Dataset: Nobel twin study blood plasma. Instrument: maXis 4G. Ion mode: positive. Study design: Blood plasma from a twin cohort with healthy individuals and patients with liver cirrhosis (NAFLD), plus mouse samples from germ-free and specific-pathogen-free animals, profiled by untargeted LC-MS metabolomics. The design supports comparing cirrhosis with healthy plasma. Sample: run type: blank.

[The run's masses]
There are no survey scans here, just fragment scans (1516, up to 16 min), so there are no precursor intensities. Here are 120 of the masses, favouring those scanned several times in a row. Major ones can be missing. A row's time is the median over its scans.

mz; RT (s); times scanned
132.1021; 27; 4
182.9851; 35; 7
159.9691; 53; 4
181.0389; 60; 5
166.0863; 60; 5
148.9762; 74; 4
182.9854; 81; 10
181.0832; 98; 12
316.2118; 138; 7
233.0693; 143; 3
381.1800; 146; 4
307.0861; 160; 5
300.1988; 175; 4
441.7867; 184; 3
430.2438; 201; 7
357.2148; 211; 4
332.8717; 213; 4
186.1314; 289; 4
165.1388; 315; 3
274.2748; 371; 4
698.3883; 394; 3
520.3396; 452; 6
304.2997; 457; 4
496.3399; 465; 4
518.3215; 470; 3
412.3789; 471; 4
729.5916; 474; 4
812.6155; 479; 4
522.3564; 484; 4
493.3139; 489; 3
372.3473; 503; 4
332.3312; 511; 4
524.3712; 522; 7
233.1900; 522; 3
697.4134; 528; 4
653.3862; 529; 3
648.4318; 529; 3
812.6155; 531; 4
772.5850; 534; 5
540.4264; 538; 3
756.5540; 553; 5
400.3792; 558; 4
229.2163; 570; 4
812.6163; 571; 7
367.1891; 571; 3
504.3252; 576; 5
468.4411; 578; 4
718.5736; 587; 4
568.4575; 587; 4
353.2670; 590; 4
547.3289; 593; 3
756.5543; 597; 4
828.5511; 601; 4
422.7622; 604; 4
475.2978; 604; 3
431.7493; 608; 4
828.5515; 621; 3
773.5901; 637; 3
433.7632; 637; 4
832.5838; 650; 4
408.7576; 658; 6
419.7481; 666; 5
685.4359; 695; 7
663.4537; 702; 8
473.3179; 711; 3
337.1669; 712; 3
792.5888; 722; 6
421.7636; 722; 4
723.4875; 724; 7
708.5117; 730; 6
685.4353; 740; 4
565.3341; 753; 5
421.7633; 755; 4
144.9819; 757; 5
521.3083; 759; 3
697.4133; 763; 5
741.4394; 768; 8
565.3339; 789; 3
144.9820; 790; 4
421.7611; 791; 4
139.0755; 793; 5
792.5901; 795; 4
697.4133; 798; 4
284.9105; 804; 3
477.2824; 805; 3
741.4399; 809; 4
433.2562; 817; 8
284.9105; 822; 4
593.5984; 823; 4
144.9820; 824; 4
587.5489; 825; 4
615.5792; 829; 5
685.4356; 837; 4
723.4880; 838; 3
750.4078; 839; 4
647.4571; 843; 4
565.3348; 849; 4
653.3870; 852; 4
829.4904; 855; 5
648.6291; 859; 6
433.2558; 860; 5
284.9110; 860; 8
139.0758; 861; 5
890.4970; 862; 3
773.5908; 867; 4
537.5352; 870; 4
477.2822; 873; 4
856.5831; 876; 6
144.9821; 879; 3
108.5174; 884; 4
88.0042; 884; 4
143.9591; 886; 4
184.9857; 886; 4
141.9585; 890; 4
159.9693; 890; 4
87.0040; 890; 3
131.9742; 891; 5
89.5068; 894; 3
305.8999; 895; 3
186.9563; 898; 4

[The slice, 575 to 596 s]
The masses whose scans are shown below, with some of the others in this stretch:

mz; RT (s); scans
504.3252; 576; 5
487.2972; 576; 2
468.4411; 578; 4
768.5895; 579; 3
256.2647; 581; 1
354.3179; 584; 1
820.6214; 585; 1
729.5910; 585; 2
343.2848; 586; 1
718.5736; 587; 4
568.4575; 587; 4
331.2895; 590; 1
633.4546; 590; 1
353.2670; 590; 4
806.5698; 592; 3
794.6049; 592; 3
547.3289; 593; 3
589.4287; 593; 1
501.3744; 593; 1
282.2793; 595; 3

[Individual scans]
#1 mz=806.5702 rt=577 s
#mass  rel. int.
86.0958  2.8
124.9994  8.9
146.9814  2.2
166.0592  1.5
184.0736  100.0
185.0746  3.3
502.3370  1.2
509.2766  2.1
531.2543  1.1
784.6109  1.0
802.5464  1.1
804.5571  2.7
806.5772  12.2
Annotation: C46H81NO8P+; most likely C46H80NO8P as [M+H]+. No structure assigned. Class: Glycerophospholipids.
Peak assignments:
  m/z 806.5772 C46H81NO8P+ precursor
  m/z 184.0736 C5H15NO4P+
  m/z 124.9994 C2H6O4P+

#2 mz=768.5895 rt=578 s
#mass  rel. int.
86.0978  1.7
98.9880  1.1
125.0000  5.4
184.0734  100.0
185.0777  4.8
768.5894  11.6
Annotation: Lipid: PC O-36:4 (C44H82NO7P, [M+H]+). Only the total of carbons and double bonds is known.
Peak assignments:
  m/z 768.5894 C44H83NO7P+ precursor
  m/z 184.0734 C5H15NO4P+
  m/z 125.0000 C2H6O4P+

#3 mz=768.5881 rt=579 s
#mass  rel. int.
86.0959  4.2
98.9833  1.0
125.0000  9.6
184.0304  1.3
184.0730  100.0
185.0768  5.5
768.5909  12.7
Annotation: [M+H]+ of PC O-36:4, C44H82NO7P (rule-based lipid annotation). Only the total of carbons and double bonds is known.
Peak assignments:
  m/z 768.5909 C44H83NO7P+ precursor
  m/z 184.0730 C5H15NO4P+
  m/z 125.0000 C2H6O4P+
  m/z 86.0959 C5H12N+

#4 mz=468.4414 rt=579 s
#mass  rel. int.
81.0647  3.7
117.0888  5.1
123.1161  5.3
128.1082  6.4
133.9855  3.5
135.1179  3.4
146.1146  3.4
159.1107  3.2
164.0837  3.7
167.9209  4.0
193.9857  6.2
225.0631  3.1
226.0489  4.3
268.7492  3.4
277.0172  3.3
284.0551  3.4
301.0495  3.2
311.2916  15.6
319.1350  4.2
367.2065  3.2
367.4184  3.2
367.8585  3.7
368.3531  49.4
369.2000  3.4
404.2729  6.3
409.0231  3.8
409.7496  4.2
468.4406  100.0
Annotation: Composition C29H58NO3+; not identified further.
Peak assignments:
  m/z 468.4406 C29H58NO3+ precursor
  m/z 368.3531 C23H46NO2+ (loss of C6H12O)
  m/z 123.1161 C9H15+
Possible structures for C29H57NO3 [M+H]+ (probability):
  CCCCCCCCCCCCCCCCCC(=O)OCCN1C(C)(C)CC(O)CC1(C)C (0.14)
  something else (0.86)

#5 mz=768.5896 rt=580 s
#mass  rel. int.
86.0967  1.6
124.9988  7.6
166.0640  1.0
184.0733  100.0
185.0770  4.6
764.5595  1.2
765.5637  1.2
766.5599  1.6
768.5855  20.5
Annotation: ether phosphatidylcholine; PC O-36:4; C44H82NO7P; [M+H]+. Sum composition; the individual chains are not resolved.
Peak assignments:
  m/z 768.5855 C44H83NO7P+ precursor
  m/z 184.0733 C5H15NO4P+
  m/z 124.9988 C2H6O4P+

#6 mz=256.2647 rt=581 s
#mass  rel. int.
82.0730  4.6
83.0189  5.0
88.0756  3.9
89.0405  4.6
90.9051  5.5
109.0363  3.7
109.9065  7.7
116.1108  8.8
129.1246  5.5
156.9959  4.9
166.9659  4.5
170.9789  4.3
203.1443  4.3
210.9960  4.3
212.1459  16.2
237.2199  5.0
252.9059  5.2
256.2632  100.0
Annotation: Ion formula probably C16H34NO+. This scan alone may not settle the call.

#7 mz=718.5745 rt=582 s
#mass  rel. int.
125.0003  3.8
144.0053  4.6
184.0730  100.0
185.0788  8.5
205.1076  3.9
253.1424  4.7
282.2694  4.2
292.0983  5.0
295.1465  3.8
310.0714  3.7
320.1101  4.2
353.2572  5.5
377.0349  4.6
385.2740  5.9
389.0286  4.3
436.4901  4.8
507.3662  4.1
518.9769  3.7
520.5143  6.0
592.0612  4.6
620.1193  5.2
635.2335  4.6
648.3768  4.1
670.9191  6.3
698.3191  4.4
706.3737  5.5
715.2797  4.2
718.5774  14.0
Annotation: [M+H]+ of PC O-32:1, C40H80NO7P (rule-based lipid annotation). Sum composition; the individual chains are not resolved.
Peak assignments:
  m/z 718.5774 C40H81NO7P+ precursor
  m/z 385.2740 C25H37O3+
  m/z 253.1424 C14H21O4+
  m/z 184.0730 C5H15NO4P+
  m/z 144.0053 CH7NO5P+

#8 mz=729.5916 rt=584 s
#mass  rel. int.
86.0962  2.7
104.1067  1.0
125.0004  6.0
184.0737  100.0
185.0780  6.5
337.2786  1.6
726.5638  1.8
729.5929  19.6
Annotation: Level 3: SM 36:2;O2 | C41H81N2O6P | [M+H]+.
Peak assignments:
  m/z 729.5929 C41H82N2O6P+ precursor
  m/z 184.0737 C5H15NO4P+
  m/z 125.0004 C2H6O4P+

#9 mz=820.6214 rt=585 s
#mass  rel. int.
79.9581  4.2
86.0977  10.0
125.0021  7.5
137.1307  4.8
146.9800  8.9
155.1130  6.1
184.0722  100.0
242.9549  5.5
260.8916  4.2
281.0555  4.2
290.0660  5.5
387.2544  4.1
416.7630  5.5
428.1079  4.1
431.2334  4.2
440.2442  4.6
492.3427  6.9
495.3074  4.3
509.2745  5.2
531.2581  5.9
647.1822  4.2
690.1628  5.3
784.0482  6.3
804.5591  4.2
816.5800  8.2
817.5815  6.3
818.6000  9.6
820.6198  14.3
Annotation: Ion formula probably C48H87NO7P+. Class: Glycerophospholipids.
Peak assignments:
  m/z 820.6198 C48H87NO7P+ precursor
  m/z 492.3427 C25H51NO6P+
  m/z 431.2334 C25H36O4P+
  m/z 387.2544 C24H35O4+

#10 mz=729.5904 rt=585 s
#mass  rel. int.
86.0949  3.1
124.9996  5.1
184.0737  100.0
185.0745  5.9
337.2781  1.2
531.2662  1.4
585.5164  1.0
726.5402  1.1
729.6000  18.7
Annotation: [M+H]+ of SM 36:2;O2, C41H81N2O6P (rule-based lipid annotation). Only the total of carbons and double bonds is known.
Peak assignments:
  m/z 184.0737 C5H15NO4P+
  m/z 124.9996 C2H6O4P+

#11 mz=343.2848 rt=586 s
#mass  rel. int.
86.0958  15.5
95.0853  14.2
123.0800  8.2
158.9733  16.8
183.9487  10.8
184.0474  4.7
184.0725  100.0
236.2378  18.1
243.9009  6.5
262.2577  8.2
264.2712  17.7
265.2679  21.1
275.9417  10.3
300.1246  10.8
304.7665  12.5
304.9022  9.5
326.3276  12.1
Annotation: No confident match or formula.

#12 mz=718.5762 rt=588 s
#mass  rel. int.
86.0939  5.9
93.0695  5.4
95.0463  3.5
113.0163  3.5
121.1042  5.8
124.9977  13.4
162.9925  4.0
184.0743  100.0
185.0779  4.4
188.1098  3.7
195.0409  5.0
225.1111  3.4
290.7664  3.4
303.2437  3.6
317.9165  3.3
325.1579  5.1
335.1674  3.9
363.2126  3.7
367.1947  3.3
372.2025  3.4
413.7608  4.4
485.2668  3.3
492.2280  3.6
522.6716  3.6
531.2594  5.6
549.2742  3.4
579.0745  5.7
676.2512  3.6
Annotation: Level 3: PC O-32:1 | C40H80NO7P | [M+H]+.
Peak assignments:
  m/z 195.0409 C6H12O5P+
  m/z 184.0743 C5H15NO4P+
  m/z 93.0695 C7H9+

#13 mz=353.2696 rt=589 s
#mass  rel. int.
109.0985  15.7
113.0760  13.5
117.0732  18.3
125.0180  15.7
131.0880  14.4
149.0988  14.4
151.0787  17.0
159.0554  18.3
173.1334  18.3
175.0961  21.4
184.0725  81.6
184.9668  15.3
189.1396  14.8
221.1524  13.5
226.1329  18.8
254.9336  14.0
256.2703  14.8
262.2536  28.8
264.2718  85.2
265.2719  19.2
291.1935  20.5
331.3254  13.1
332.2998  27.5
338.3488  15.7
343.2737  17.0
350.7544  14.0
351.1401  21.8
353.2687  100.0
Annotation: No annotation.

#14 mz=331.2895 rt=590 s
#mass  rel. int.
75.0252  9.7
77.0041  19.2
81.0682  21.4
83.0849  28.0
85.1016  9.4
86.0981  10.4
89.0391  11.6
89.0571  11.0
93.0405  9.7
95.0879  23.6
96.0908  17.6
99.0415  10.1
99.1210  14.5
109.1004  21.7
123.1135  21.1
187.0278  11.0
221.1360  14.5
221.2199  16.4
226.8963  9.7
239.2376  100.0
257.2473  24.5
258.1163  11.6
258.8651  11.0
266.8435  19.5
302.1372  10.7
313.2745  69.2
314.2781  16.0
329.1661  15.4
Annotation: Unassigned.

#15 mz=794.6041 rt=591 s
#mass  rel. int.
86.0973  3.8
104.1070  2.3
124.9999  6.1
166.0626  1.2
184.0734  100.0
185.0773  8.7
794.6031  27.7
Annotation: [M+H]+ of PC O-38:5, C46H84NO7P (rule-based lipid annotation). Only the total of carbons and double bonds is known.
Peak assignments:
  m/z 794.6031 C46H85NO7P+ precursor
  m/z 184.0734 C5H15NO4P+
  m/z 124.9999 C2H6O4P+

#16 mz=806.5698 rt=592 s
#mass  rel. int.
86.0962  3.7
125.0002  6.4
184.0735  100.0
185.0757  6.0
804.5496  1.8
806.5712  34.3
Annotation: phosphatidylcholine; PC 38:6; C46H80NO8P; [M+H]+. Sum composition; the individual chains are not resolved.
Peak assignments:
  m/z 806.5712 C46H81NO8P+ precursor
  m/z 184.0735 C5H15NO4P+
  m/z 125.0002 C2H6O4P+

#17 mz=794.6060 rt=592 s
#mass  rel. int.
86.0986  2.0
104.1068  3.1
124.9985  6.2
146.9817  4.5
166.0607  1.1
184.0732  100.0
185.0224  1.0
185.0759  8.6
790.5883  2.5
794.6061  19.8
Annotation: C46H85NO7P+; most likely C46H84NO7P as [M+H]+. No structure assigned. Class: Glycerophospholipids.
Peak assignments:
  m/z 794.6061 C46H85NO7P+ precursor
  m/z 184.0732 C5H15NO4P+

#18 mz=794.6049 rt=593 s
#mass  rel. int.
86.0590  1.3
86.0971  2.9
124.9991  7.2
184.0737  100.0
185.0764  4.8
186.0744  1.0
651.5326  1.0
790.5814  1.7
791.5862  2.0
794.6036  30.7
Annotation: Lipid: PC O-38:5 (C46H84NO7P, [M+H]+).
Peak assignments:
  m/z 794.6036 C46H85NO7P+ precursor
  m/z 184.0737 C5H15NO4P+
  m/z 124.9991 C2H6O4P+

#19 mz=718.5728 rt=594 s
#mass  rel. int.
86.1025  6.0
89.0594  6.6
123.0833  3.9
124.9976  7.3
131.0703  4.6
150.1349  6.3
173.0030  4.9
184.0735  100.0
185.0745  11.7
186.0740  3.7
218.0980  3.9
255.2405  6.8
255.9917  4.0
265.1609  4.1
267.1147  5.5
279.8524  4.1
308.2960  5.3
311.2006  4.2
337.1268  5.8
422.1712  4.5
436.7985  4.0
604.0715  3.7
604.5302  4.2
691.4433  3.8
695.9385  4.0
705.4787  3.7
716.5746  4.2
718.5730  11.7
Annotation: Lipid: PC O-32:1 (C40H80NO7P, [M+H]+).
Peak assignments:
  m/z 718.5730 C40H81NO7P+ precursor
  m/z 604.5302 C38H70NO4+
  m/z 311.2006 C21H27O2+
  m/z 308.2960 C20H38NO+
  m/z 267.1147 C14H20O3P+
  m/z 184.0735 C5H15NO4P+
  m/z 131.0703 C6H11O3+

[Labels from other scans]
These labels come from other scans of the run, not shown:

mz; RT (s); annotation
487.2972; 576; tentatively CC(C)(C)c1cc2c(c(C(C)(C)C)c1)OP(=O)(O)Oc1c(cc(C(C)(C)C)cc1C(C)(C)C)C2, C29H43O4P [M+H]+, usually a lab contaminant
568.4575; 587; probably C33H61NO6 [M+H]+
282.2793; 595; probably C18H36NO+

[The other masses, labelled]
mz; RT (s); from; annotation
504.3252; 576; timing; probably [M+NH4]+ of the molecule that gives 487.2972 (C29H43O4P), usually a lab contaminant
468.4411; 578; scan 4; C29H58NO3+
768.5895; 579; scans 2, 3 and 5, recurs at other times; PC O-36:4, C44H82NO7P [M+H]+ (perhaps background, or a peak's tail)
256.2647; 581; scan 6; tentatively C16H34NO+
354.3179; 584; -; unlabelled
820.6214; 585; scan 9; tentatively C48H87NO7P+
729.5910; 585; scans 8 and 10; SM 36:2;O2, C41H81N2O6P [M+H]+
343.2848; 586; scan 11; unlabelled
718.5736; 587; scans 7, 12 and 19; PC O-32:1, C40H80NO7P [M+H]+
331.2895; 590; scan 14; unlabelled
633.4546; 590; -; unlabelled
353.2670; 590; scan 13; unlabelled
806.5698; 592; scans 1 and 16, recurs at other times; PC 38:6, C46H80NO8P [M+H]+ (perhaps background, or a peak's tail)
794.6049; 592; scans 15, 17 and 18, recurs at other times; PC O-38:5, C46H84NO7P [M+H]+ (perhaps background, or a peak's tail)
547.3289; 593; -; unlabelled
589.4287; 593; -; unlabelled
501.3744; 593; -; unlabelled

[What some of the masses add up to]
- At 576 s, 2 masses probably come from one molecule, tentatively CC(C)(C)c1cc2c(c(C(C)(C)C)c1)OP(=O)(O)Oc1c(cc(C(C)(C)C)cc1C(C)(C)C)C2 (C29H43O4P), usually a lab contaminant: 487.2972 [M+H]+ and 504.3252 [M+NH4]+.